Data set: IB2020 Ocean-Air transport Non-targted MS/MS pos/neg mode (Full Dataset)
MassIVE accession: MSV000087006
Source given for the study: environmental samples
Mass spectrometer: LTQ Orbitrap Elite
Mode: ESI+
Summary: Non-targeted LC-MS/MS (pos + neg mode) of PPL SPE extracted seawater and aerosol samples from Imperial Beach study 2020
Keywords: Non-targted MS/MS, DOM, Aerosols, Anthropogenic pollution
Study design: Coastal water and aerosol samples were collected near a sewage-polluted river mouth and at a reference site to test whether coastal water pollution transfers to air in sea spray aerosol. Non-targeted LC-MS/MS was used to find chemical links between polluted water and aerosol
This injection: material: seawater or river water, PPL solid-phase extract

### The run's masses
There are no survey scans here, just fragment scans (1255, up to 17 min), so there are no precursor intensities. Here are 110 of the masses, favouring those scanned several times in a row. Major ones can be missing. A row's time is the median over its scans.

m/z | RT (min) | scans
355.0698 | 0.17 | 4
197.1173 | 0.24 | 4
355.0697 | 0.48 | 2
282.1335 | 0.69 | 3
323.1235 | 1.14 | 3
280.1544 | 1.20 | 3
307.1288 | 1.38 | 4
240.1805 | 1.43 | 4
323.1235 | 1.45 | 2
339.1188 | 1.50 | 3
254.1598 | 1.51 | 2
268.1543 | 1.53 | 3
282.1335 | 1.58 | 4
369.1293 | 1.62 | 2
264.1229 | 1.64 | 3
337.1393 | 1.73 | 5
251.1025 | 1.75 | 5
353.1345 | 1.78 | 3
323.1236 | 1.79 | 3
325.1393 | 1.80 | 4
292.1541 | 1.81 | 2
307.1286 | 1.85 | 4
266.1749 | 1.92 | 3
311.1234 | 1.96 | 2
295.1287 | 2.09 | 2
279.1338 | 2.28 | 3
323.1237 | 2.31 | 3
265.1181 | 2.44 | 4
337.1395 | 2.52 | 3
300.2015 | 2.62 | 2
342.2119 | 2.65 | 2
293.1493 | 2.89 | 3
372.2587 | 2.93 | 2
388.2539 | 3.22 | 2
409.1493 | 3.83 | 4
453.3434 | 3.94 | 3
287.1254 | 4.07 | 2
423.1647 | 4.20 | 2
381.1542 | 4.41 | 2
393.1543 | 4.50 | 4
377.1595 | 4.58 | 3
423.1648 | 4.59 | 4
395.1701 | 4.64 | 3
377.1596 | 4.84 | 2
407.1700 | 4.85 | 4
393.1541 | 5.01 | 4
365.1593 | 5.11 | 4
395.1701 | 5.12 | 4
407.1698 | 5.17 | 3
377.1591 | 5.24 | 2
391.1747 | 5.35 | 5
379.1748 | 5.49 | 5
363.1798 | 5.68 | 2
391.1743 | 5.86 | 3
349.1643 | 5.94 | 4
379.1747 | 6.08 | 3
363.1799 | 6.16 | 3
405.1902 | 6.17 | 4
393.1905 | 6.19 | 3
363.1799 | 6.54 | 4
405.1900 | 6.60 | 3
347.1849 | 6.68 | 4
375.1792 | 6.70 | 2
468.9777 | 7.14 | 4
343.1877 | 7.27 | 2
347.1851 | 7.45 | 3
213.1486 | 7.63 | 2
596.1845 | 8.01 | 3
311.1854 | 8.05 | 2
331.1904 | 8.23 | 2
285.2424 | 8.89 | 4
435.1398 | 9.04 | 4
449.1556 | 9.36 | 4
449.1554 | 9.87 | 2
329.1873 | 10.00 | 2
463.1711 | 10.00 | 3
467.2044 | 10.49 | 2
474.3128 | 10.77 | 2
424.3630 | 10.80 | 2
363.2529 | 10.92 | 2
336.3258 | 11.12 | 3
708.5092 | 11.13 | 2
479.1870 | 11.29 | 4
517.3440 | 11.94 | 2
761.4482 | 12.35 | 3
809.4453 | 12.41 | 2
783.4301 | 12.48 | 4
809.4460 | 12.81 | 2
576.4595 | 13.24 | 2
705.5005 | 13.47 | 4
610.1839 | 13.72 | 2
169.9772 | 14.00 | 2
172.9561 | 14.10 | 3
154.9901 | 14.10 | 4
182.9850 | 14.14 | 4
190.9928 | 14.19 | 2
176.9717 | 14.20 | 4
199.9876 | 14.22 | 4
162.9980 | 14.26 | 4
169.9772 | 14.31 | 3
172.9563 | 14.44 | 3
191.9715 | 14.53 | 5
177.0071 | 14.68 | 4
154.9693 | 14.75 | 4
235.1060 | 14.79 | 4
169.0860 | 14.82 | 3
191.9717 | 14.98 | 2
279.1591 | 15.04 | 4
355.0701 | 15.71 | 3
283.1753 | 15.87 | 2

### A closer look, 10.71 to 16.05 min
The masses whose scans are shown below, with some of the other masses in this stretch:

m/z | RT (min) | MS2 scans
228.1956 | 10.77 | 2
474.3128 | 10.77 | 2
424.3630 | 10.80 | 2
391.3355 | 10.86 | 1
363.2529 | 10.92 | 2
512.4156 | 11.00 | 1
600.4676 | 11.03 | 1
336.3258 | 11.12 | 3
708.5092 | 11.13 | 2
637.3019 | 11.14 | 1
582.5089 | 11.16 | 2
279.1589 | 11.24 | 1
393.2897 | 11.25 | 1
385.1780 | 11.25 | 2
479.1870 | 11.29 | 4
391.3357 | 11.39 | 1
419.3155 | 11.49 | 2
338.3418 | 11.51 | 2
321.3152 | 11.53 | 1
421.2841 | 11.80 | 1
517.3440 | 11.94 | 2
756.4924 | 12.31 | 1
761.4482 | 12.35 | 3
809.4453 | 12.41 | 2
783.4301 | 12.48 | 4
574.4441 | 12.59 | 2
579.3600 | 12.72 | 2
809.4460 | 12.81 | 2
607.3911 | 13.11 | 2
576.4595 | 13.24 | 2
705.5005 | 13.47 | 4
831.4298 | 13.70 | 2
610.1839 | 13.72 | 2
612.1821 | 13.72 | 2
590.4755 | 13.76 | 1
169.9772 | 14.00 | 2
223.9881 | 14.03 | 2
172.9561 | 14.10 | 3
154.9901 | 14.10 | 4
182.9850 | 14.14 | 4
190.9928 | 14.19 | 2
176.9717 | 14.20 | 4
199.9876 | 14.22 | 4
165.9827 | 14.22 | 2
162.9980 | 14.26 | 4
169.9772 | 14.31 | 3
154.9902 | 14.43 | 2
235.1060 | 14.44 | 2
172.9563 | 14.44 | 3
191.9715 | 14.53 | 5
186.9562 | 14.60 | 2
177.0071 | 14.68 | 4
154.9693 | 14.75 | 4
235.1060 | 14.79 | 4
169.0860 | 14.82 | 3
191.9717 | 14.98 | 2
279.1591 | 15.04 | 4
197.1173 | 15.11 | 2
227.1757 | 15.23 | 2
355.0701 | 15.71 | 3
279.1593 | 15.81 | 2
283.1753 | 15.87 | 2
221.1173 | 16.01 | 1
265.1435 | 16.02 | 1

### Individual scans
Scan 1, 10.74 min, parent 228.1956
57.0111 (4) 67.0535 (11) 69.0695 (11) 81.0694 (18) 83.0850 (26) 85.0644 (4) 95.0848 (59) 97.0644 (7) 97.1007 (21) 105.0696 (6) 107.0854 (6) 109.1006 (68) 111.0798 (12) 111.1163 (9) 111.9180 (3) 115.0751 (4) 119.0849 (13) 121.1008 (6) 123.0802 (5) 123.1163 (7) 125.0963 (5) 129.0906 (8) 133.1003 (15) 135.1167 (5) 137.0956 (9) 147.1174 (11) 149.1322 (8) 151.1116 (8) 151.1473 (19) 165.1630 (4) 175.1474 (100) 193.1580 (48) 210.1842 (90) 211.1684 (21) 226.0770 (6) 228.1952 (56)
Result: Composition C13H26NO2+; not identified further. Confidence 1.00. Likely class: Fatty Acyls.
Fragment ions: 228.1952 = C13H26NO2+ (precursor) | 211.1684 = C13H23O2+ (loss of NH3) | 210.1842 = C13H24NO+ (loss of H2O) | 193.1580 = C13H21O+ (loss of H2O + NH3) | 175.1474 = C13H19+ (loss of 2 H2O + NH3) | 165.1630 = C12H21+ (loss of CH5NO2) | 151.1473 = C11H19+ (loss of C2H7NO2) | 151.1116 = C10H15O+ | 149.1322 = C11H17+ | 135.1167 = C10H15+ | 133.1003 = C10H13+ | 129.0906 = C7H13O2+ (loss of C6H13N) | 125.0963 = C8H13O+ | 123.1163 = C9H15+ | 123.0802 = C8H11O+ | 121.1008 = C9H13+ | 119.0849 = C9H11+ | 111.1163 = C8H15+ | 111.0798 = C7H11O+ | 109.1006 = C8H13+ | 107.0854 = C8H11+ | 105.0696 = C8H9+ | 97.1007 = C7H13+ | 97.0644 = C6H9O+ | 95.0848 = C7H11+ | 85.0644 = C5H9O+ | 83.0850 = C6H11+ | 81.0694 = C6H9+ | 69.0695 = C5H9+ | 67.0535 = C5H7+

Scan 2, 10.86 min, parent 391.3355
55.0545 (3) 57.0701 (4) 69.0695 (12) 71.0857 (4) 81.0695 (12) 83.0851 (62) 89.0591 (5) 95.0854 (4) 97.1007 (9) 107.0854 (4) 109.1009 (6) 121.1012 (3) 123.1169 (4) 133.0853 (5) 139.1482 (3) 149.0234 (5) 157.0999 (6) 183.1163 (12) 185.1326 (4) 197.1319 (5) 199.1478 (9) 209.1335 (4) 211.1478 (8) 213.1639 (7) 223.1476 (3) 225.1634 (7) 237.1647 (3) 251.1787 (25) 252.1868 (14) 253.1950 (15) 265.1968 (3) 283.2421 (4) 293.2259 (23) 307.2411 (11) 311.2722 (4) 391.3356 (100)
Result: Composition C29H43+; not identified further. Confidence 0.99.
Fragment ions: 391.3356 = C29H43+ (precursor) | 311.2722 = C23H35+ (loss of C6H8) | 307.2411 = C23H31+ (loss of C6H12) | 293.2259 = C22H29+ (loss of C7H14) | 253.1950 = C19H25+ | 252.1868 = C19H24+• | 251.1787 = C19H23+ | 225.1634 = C17H21+ | 223.1476 = C17H19+ | 211.1478 = C16H19+ | 199.1478 = C15H19+ | 197.1319 = C15H17+ | 185.1326 = C14H17+ | 183.1163 = C14H15+ | 157.0999 = C12H13+ | 139.1482 = C10H19+ | 123.1169 = C9H15+ | 121.1012 = C9H13+ | 109.1009 = C8H13+ | 107.0854 = C8H11+ | 97.1007 = C7H13+ | 95.0854 = C7H11+ | 83.0851 = C6H11+ | 81.0695 = C6H9+ | 71.0857 = C5H11+ | 69.0695 = C5H9+ | 57.0701 = C4H9+ | 55.0545 = C4H7+
Ranked candidates for C29H46O2 [M+H-2H2O]+: CCC(C=CC(C)C1CC=C2C3=C(CCC21C)C1(C)CCC(O)CC1(O)CC3)C(C)C (0.10) | other (0.90)

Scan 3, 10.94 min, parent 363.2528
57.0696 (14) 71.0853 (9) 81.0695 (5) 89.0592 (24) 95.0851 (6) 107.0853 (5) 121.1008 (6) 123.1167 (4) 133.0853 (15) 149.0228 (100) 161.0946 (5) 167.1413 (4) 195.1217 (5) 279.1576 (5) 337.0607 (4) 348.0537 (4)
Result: Ion C22H35O4+, likely [M+H]+ of C22H34O4; structure open. Confidence 0.93.
Fragment ions: 279.1576 = C16H23O4+ (loss of C6H12) | 161.0946 = C11H13O+ | 149.0228 = C8H5O3+ | 123.1167 = C9H15+ | 121.1008 = C9H13+ | 107.0853 = C8H11+ | 95.0851 = C7H11+ | 81.0695 = C6H9+ | 71.0853 = C5H11+ | 57.0696 = C4H9+
Ranked candidates for C22H34O4 [M+H]+: Diisoheptyl phthalate, CC(C)CCCCOC(=O)c1ccccc1C(=O)OCCCCC(C)C (0.20) | Diheptyl phthalate, CCCCCCCOC(=O)c1ccccc1C(=O)OCCCCCCC (0.20) | bis(2,4-dimethylpentan-3-yl) benzene-1,2-dicarboxylate, CC(C)C(OC(=O)c1ccccc1C(=O)OC(C(C)C)C(C)C)C(C)C (0.05) | other (0.55)

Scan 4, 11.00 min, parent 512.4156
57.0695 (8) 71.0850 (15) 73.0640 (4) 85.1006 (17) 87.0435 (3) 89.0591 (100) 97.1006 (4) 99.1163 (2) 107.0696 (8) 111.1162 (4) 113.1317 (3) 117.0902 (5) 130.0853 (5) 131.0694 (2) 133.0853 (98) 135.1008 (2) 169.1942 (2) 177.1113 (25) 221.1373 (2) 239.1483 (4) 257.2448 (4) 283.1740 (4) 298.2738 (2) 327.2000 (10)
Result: Composition C26H58NO8+; not identified further. Confidence 0.99.
Fragment ions: 327.2000 = C14H31O8+ | 283.1740 = C12H27O7+ | 239.1483 = C10H23O6+ | 177.1113 = C8H17O4+ | 133.0853 = C6H13O3+ | 117.0902 = C6H13O2+ | 107.0696 = C4H11O3+ | 89.0591 = C4H9O2+ | 85.1006 = C6H13+ | 73.0640 = C4H9O+ | 71.0850 = C5H11+ | 57.0695 = C4H9+

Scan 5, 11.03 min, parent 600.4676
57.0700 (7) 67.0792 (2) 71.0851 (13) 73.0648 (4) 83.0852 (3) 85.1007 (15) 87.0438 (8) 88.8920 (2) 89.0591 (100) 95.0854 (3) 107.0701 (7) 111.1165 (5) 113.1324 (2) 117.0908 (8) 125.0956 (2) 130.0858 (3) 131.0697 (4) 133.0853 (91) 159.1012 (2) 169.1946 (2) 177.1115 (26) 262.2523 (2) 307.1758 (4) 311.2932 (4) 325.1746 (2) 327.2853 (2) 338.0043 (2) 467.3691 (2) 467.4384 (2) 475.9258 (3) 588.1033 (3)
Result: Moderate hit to Polidocanol, CCCCCCCCCCCCOCCOCCOCCOCCOCCOCCOCCOCCOCCO; C30H62O10 as [M+NH4]+. The formula is firmer than the structure. Chain isomers are possible.
Fragment ions: 177.1115 = C8H17O4+ | 169.1946 = C12H25+ | 133.0853 = C6H13O3+ | 131.0697 = C6H11O3+ | 117.0908 = C6H13O2+ | 113.1324 = C8H17+ | 111.1165 = C8H15+ | 107.0701 = C4H11O3+ | 89.0591 = C4H9O2+ | 87.0438 = C4H7O2+ | 85.1007 = C6H13+ | 83.0852 = C6H11+ | 73.0648 = C4H9O+ | 71.0851 = C5H11+ | 57.0700 = C4H9+

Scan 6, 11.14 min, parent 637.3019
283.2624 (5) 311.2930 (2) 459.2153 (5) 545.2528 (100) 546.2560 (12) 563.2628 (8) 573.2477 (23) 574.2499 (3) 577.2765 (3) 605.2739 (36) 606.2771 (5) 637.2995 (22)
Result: Ion C37H41N4O6+, likely [M+H]+ of C37H40N4O6; structure open. Confidence 0.99.
Fragment ions: 637.2995 = C37H41N4O6+ (precursor) | 605.2739 = C36H37N4O5+ (loss of CH4O) | 573.2477 = C35H33N4O4+ | 563.2628 = C34H35N4O4+ (loss of C3H6O2) | 545.2528 = C34H33N4O3+ (loss of C3H8O3)
Ranked candidates for C37H40N4O6 [M+H]+: C=Cc1c(C)c2cc3[nH]c(cc4nc(c(CC(=O)OC)c5nc(cc1[nH]2)C(C)=C5C(=O)OC)C(CCC(=O)OC)C4C)c(C)c3C=C (0.33) | C=Cc1cc2cc3[nH]c(cc4nc(cc5nc(cc1[nH]2)C(C)=C5CCC(=O)OC)C(CCC(=O)OC)=C4C)c(C)c3CCC(=O)OC (0.03) | other (0.64)

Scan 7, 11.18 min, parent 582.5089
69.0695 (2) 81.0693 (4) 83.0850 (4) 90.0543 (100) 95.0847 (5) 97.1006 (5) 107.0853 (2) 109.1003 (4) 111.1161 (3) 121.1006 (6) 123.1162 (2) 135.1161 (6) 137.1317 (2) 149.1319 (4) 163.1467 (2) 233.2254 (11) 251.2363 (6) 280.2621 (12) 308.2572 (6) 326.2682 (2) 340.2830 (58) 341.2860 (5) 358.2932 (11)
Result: Composition C35H68NO5+; not identified further. Confidence 1.00.
Fragment ions: 358.2932 = C20H40NO4+ | 340.2830 = C20H38NO3+ | 308.2572 = C19H34NO2+ | 280.2621 = C18H34NO+ | 251.2363 = C17H31O+ | 233.2254 = C17H29+ | 149.1319 = C11H17+ | 135.1161 = C10H15+ | 121.1006 = C9H13+ | 97.1006 = C7H13+ | 95.0847 = C7H11+ | 90.0543 = C3H8NO2+ | 81.0693 = C6H9+

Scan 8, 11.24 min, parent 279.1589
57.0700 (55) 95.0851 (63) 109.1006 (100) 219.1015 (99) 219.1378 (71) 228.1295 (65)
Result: Composition C16H23O4+; not identified further. Confidence 0.98.
Fragment ions: 219.1378 = C14H19O2+ (loss of C2H4O2) | 219.1015 = C13H15O3+ (loss of C3H8O) | 109.1006 = C8H13+ | 95.0851 = C7H11+ | 57.0700 = C4H9+
Ranked candidates for C16H24O5 [M+H-H2O]+: Talaperoxide A, CC(=O)OC1CCC23CC1OOC2(C)C(=O)CCC3(C)C (0.20) | other (0.80)

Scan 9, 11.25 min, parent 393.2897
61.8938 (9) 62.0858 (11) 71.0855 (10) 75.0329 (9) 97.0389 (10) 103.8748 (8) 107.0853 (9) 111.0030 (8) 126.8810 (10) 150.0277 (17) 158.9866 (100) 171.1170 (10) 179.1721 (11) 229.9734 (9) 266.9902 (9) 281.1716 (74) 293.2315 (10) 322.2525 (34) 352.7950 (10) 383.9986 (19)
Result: Low-mass fragments fit 107.0853 C8H11+, 97.0389 C4H5N2O+, 71.0855 C5H11+. Formula: undetermined. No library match.

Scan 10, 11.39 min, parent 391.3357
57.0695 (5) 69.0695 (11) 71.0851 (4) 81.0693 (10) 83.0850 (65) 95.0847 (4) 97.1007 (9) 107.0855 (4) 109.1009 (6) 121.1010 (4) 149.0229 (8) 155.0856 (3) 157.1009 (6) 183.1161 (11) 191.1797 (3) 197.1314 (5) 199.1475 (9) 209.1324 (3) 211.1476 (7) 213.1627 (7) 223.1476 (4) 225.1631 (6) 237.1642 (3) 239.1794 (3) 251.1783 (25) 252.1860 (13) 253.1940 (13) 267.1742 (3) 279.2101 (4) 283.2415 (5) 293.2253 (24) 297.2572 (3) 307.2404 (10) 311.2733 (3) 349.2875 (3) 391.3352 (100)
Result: Composition C29H43+; not identified further. Confidence 0.99. Likely class: Steroids and steroid derivatives.
Fragment ions: 391.3352 = C29H43+ (precursor) | 307.2404 = C23H31+ (loss of C6H12) | 297.2572 = C22H33+ (loss of C7H10) | 293.2253 = C22H29+ (loss of C7H14) | 283.2415 = C21H31+ | 279.2101 = C21H27+ | 253.1940 = C19H25+ | 252.1860 = C19H24+• | 251.1783 = C19H23+ | 239.1794 = C18H23+ | 225.1631 = C17H21+ | 223.1476 = C17H19+ | 213.1627 = C16H21+ | 211.1476 = C16H19+ | 209.1324 = C16H17+ | 199.1475 = C15H19+ | 197.1314 = C15H17+ | 183.1161 = C14H15+ | 157.1009 = C12H13+ | 155.0856 = C12H11+ | 121.1010 = C9H13+ | 109.1009 = C8H13+ | 107.0855 = C8H11+ | 97.1007 = C7H13+ | 95.0847 = C7H11+ | 83.0850 = C6H11+ | 81.0693 = C6H9+ | 71.0851 = C5H11+ | 69.0695 = C5H9+ | 57.0695 = C4H9+
Ranked candidates for C29H46O2 [M+H-2H2O]+: CCC(C=CC(C)C1CC=C2C3=C(CCC21C)C1(C)CCC(O)CC1(O)CC3)C(C)C (0.10) | other (0.90)

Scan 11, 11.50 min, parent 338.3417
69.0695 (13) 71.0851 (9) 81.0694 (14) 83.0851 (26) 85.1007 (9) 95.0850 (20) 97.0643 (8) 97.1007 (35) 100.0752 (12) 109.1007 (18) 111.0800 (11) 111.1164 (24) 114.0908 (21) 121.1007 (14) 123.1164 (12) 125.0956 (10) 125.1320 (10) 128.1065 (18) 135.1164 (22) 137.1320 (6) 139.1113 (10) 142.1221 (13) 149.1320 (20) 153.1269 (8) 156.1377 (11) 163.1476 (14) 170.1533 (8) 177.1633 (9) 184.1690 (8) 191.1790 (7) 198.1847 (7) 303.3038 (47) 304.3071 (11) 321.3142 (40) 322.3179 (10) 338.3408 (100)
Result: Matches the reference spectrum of FA 22:1 amide: C22H43NO, ion [M+H]+.
Fragment ions: 338.3408 = C22H44NO+ (precursor) | 321.3142 = C22H41O+ (loss of NH3) | 303.3038 = C22H39+ (loss of H2O + NH3) | 198.1847 = C12H24NO+ | 184.1690 = C11H22NO+ | 177.1633 = C13H21+ | 170.1533 = C10H20NO+ | 163.1476 = C12H19+ | 156.1377 = C9H18NO+ | 153.1269 = C10H17O+ | 149.1320 = C11H17+ | 142.1221 = C8H16NO+ | 139.1113 = C9H15O+ | 137.1320 = C10H17+ | 135.1164 = C10H15+ | 128.1065 = C7H14NO+ | 125.1320 = C9H17+ | 125.0956 = C8H13O+ | 123.1164 = C9H15+ | 121.1007 = C9H13+ | 114.0908 = C6H12NO+ | 111.1164 = C8H15+ | 111.0800 = C7H11O+ | 109.1007 = C8H13+ | 100.0752 = C5H10NO+ | 97.1007 = C7H13+ | 97.0643 = C6H9O+ | 95.0850 = C7H11+ | 85.1007 = C6H13+ | 83.0851 = C6H11+ | 81.0694 = C6H9+ | 71.0851 = C5H11+ | 69.0695 = C5H9+

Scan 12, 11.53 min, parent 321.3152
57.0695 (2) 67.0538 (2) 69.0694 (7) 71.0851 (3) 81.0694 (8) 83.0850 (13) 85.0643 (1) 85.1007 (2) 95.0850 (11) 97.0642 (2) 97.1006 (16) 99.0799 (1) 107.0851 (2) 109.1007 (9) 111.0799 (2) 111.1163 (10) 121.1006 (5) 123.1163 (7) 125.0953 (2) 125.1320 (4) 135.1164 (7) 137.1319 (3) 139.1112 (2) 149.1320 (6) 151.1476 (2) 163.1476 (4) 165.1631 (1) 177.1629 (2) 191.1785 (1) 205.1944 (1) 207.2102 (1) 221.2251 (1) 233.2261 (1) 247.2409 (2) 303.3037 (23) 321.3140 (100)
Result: Comes out with scan 11, and the two masses fit one molecule, C22H43NO, as [M+H]+ there and [M+H-NH3]+ here. So this ion is probably C22H41O+.
Fragment ions: 321.3140 = C22H41O+ (precursor) | 303.3037 = C22H39+ (loss of H2O) | 247.2409 = C18H31+ (loss of C4H10O) | 233.2261 = C17H29+ (loss of C5H12O) | 221.2251 = C16H29+ | 207.2102 = C15H27+ | 205.1944 = C15H25+ | 191.1785 = C14H23+ | 177.1629 = C13H21+ | 165.1631 = C12H21+ | 163.1476 = C12H19+ | 151.1476 = C11H19+ | 149.1320 = C11H17+ | 139.1112 = C9H15O+ | 137.1319 = C10H17+ | 135.1164 = C10H15+ | 125.1320 = C9H17+ | 125.0953 = C8H13O+ | 123.1163 = C9H15+ | 121.1006 = C9H13+ | 111.1163 = C8H15+ | 111.0799 = C7H11O+ | 109.1007 = C8H13+ | 107.0851 = C8H11+ | 99.0799 = C6H11O+ | 97.1006 = C7H13+ | 97.0642 = C6H9O+ | 95.0850 = C7H11+ | 85.1007 = C6H13+ | 85.0643 = C5H9O+ | 83.0850 = C6H11+ | 81.0694 = C6H9+ | 71.0851 = C5H11+ | 69.0694 = C5H9+ | 67.0538 = C5H7+ | 57.0695 = C4H9+

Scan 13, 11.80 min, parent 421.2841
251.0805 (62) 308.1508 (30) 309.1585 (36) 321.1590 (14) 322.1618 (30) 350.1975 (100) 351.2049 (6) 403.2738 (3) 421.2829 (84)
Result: Ion C27H37N2O2+, likely [M+H]+ of C27H36N2O2; structure open. Confidence 1.00. Likely class: Anthracenes.
Fragment ions: 421.2829 = C27H37N2O2+ (precursor) | 351.2049 = C22H27N2O2+ (loss of C5H10) | 350.1975 = C22H26N2O2+• | 321.1590 = C20H21N2O2+ | 309.1585 = C19H21N2O2+ | 308.1508 = C19H20N2O2+• | 251.0805 = C15H11N2O2+
Ranked candidates for C27H36N2O2 [M+H]+: CCCCCCCCNc1ccc(NCCCCC)c2c1C(=O)c1ccccc1C2=O (in silico) (0.14) | 1-(2-ethylhexylamino)-4-(pentylamino)anthracene-9,10-dione, CCCCCNc1ccc(NCC(CC)CCCC)c2c1C(=O)c1ccccc1C2=O (0.06) | CCCCC(CC)CNc1ccc(NCCC(C)C)c2c1C(=O)c1ccccc1C2=O (0.04) | other (0.76)

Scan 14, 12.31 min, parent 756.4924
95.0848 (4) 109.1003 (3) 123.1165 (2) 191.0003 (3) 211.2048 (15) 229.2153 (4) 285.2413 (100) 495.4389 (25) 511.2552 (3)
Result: Level 3: SQDG 14:0_14:0 | C37H70O12S | [M+NH4]+.
Fragment ions: 495.4389 = C31H59O4+ | 285.2413 = C17H33O3+ | 211.2048 = C14H27O+ | 95.0848 = C7H11+

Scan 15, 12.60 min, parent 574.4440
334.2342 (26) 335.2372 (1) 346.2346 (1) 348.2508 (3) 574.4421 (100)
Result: Ion C33H61NNaO5+, likely [M+Na]+ of C33H61NO5; structure open. Confidence 0.99.
Fragment ions: 574.4421 = C33H61NNaO5+ (precursor) | 348.2508 = C21H34NO3+ | 334.2342 = C18H33NNaO3+
Ranked candidates for C33H61NO5 [M+Na]+: CC(C)CCCCCCCC=CCCC(=O)OC(CCCCCCCCCCC(C)C)CC(=O)NCC(=O)O (0.24) | 2-[8-[(Z)-pentadec-9-enoyl]oxyhexadecanoylamino]acetic acid, CCCCCC=CCCCCCCCC(=O)OC(CCCCCCCC)CCCCCCC(=O)NCC(=O)O (0.13) | other (0.63)

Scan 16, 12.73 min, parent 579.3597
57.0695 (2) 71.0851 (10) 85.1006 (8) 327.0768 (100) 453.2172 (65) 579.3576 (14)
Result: Ion C36H52O4P+, likely [M+H]+ of C36H51O4P; structure open. Confidence 0.97.
Fragment ions: 579.3576 = C36H52O4P+ (precursor) | 453.2172 = C27H34O4P+ | 327.0768 = C18H16O4P+ | 85.1006 = C6H13+ | 71.0851 = C5H11+
Ranked candidates for C36H51O4P [M+H]+: bis(4-nonylphenyl) phenyl phosphate, CCCCCCCCCc1ccc(OP(=O)(Oc2ccccc2)Oc2ccc(CCCCCCCCC)cc2)cc1 (0.05) | bis(2-nonylphenyl) phenyl phosphate, CCCCCCCCCc1ccccc1OP(=O)(Oc1ccccc1)Oc1ccccc1CCCCCCCCC (0.05) | other (0.90)

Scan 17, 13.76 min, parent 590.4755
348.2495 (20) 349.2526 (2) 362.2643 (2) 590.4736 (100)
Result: Ion C34H65NNaO5+, likely [M+Na]+ of C34H65NO5; structure open. Confidence 0.99. Likely class: Carboxylic acids and derivatives.
Fragment ions: 590.4736 = C34H65NNaO5+ (precursor) | 362.2643 = C20H37NNaO3+ | 348.2495 = C19H35NNaO3+

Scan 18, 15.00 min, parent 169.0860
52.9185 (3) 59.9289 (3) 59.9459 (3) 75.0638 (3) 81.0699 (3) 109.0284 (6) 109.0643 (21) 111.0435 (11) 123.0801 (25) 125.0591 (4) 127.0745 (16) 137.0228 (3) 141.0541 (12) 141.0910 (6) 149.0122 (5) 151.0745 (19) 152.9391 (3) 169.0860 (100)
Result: Ion C9H13O3+, likely [M+H]+ of C9H12O3; structure open. Confidence 0.83.
Fragment ions: 169.0860 = C9H13O3+ (precursor) | 151.0745 = C9H11O2+ (loss of H2O) | 141.0910 = C8H13O2+ (loss of CO) | 141.0541 = C7H9O3+ (loss of C2H4) | 127.0745 = C7H11O2+ (loss of C2H2O) | 125.0591 = C7H9O2+ (loss of C2H4O) | 123.0801 = C8H11O+ (loss of CH2O2) | 111.0435 = C6H7O2+ (loss of C3H6O) | 109.0643 = C7H9O+ (loss of C2H4O2) | 109.0284 = C6H5O2+ (loss of C3H8O) | 81.0699 = C6H9+ (loss of C3H4O3)
Ranked candidates for C9H12O3 [M+H]+: 3-methyl-2-(3-oxobutyl)-2H-furan-5-one, CC(=O)CCC1OC(=O)C=C1C (0.11) | 3,5-dimethyl-5-(2-oxopropyl)furan-2-one, CC(=O)CC1(C)C=C(C)C(=O)O1 (0.04) | 8-oxaspiro[4.5]decane-7,9-dione, O=C1CC2(CCCC2)CC(=O)O1 (0.03) | other (0.82)

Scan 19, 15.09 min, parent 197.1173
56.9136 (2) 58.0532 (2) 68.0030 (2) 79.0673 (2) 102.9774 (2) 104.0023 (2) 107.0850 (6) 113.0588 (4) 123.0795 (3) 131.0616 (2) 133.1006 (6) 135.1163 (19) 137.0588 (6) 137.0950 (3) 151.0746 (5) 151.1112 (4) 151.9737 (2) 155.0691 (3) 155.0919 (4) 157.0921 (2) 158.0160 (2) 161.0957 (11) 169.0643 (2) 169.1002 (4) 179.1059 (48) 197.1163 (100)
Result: Composition C11H17O3+; not identified further. Confidence 1.00.
Fragment ions: 197.1163 = C11H17O3+ (precursor) | 179.1059 = C11H15O2+ (loss of H2O) | 161.0957 = C11H13O+ (loss of 2 H2O) | 155.0691 = C8H11O3+ (loss of C3H6) | 151.1112 = C10H15O+ (loss of CH2O2) | 151.0746 = C9H11O2+ (loss of C2H6O) | 137.0950 = C9H13O+ (loss of C2H4O2) | 137.0588 = C8H9O2+ (loss of C3H8O) | 135.1163 = C10H15+ (loss of CH2O3) | 133.1006 = C10H13+ (loss of CH2O2 + H2O) | 123.0795 = C8H11O+ (loss of C3H6O2) | 113.0588 = C6H9O2+ (loss of C5H8O) | 107.0850 = C8H11+ (loss of C3H6O3)

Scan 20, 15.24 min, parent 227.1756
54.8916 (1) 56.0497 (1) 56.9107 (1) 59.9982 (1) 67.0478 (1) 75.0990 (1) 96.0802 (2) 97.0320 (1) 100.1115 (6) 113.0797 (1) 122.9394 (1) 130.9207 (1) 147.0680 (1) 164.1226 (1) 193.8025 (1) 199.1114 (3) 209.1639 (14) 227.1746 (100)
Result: Composition C12H23N2O2+; not identified further. Confidence 0.95.
Fragment ions: 227.1746 = C12H23N2O2+ (precursor) | 209.1639 = C12H21N2O+ (loss of H2O) | 100.1115 = C6H14N+ | 96.0802 = C6H10N+ | 56.0497 = C3H6N+

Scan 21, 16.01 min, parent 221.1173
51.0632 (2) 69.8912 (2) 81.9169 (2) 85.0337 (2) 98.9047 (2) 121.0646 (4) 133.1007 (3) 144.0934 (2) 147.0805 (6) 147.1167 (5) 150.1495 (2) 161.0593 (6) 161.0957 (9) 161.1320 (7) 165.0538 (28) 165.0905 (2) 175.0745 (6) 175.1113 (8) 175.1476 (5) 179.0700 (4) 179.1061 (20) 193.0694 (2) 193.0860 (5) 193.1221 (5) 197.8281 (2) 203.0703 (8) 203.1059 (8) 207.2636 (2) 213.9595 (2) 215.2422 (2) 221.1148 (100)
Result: Composition C13H17O3+; not identified further. Confidence 1.00.
Fragment ions: 221.1148 = C13H17O3+ (precursor) | 203.1059 = C13H15O2+ (loss of H2O) | 193.1221 = C12H17O2+ (loss of CO) | 193.0860 = C11H13O3+ (loss of C2H4) | 179.1061 = C11H15O2+ (loss of C2H2O) | 179.0700 = C10H11O3+ (loss of C3H6) | 175.1113 = C12H15O+ (loss of CH2O2) | 175.0745 = C11H11O2+ (loss of C2H6O) | 165.0905 = C10H13O2+ (loss of C3H4O) | 165.0538 = C9H9O3+ (loss of C4H8) | 161.0957 = C11H13O+ (loss of C2H4O2) | 161.0593 = C10H9O2+ (loss of C3H8O) | 147.1167 = C11H15+ (loss of C2H2O3) | 147.0805 = C10H11O+ (loss of C3H6O2) | 133.1007 = C10H13+ (loss of C3H4O3) | 121.0646 = C8H9O+

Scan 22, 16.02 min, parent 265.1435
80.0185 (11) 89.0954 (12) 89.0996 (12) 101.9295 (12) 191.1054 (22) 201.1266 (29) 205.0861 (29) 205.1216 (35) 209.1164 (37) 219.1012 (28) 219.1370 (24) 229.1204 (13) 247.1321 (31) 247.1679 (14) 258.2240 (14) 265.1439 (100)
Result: Composition C15H21O4+; not identified further. Confidence 1.00.
Fragment ions: 265.1439 = C15H21O4+ (precursor) | 247.1321 = C15H19O3+ (loss of H2O) | 229.1204 = C15H17O2+ (loss of 2 H2O) | 219.1370 = C14H19O2+ (loss of CH2O2) | 219.1012 = C13H15O3+ (loss of C2H6O) | 209.1164 = C12H17O3+ (loss of C3H4O) | 205.1216 = C13H17O2+ (loss of C2H4O2) | 201.1266 = C14H17O+ (loss of CH2O2 + H2O) | 191.1054 = C12H15O2+ (loss of C3H6O2) | 89.0954 = C5H13O+

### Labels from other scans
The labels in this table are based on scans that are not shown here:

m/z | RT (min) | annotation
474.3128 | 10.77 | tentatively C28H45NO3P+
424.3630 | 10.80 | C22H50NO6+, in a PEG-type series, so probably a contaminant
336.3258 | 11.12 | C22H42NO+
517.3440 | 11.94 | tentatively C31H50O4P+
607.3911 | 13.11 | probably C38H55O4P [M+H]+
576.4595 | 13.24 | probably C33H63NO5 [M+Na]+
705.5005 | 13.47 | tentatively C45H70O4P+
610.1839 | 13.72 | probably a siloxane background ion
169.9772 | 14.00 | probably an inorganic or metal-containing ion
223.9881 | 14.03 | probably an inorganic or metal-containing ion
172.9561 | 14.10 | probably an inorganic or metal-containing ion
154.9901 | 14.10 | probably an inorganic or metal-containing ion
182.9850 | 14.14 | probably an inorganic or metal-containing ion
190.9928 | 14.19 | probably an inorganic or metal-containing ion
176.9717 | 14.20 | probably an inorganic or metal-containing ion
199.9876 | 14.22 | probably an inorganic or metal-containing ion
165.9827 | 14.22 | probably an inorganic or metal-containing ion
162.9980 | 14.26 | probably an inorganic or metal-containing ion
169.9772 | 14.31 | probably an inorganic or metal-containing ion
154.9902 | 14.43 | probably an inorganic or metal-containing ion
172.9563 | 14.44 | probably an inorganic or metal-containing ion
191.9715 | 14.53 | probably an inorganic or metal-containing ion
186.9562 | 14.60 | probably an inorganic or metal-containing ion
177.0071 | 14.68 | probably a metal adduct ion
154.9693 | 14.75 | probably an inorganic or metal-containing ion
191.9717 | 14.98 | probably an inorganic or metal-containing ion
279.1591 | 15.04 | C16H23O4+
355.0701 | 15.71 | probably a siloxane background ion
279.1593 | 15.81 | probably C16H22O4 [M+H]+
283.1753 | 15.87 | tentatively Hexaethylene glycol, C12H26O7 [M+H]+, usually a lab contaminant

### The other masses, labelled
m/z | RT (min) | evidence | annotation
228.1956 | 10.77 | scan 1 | C13H26NO2+
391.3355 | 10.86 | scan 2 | C29H43+
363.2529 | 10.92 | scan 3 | probably C22H34O4 [M+H]+
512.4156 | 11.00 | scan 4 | C26H58NO8+, in a PEG-type series, so probably a contaminant
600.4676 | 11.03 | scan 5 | tentatively Polidocanol or an isomer, C30H62O10 [M+NH4]+, usually a lab contaminant
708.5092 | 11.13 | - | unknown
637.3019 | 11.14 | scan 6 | probably C37H40N4O6 [M+H]+
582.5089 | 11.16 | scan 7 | C35H68NO5+
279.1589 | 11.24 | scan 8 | C16H23O4+
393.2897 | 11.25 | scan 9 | unknown
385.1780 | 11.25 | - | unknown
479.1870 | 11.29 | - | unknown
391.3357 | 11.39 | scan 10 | C29H43+
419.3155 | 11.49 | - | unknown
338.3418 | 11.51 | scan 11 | putatively FA 22:1 amide, C22H43NO [M+H]+, usually a lab contaminant
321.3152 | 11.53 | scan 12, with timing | probably [M+H-NH3]+ of the molecule that gives 338.3418 (putatively FA 22:1 amide), usually a lab contaminant
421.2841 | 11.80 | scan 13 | probably C27H36N2O2 [M+H]+
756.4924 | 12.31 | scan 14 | SQDG 14:0_14:0, C37H70O12S [M+NH4]+
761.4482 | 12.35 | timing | probably [M+Na]+ of the molecule that gives 756.4924 (SQDG 14:0_14:0)
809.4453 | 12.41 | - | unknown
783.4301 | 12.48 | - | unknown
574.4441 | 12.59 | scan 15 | probably C33H61NO5 [M+Na]+
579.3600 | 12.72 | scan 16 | probably C36H51O4P [M+H]+
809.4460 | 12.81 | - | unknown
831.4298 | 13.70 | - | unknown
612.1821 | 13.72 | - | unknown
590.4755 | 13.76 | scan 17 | probably C34H65NO5 [M+Na]+
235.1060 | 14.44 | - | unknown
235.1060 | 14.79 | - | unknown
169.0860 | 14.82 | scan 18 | probably C9H12O3 [M+H]+
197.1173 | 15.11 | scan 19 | C11H17O3+
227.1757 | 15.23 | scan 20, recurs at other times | C12H23N2O2+ (perhaps background, or a peak's tail)
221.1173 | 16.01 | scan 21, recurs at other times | C13H17O3+ (perhaps background, or a peak's tail)
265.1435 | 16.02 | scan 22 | C15H21O4+

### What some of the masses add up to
- At 11.51 min, 2 masses probably come from one molecule, putatively FA 22:1 amide (C22H43NO), usually a lab contaminant: 338.3418 [M+H]+ and 321.3152 [M+H-NH3]+.
- At 12.31 min, 2 masses probably come from one molecule, SQDG 14:0_14:0 (C37H70O12S): 756.4924 [M+NH4]+ and 761.4482 [M+Na]+.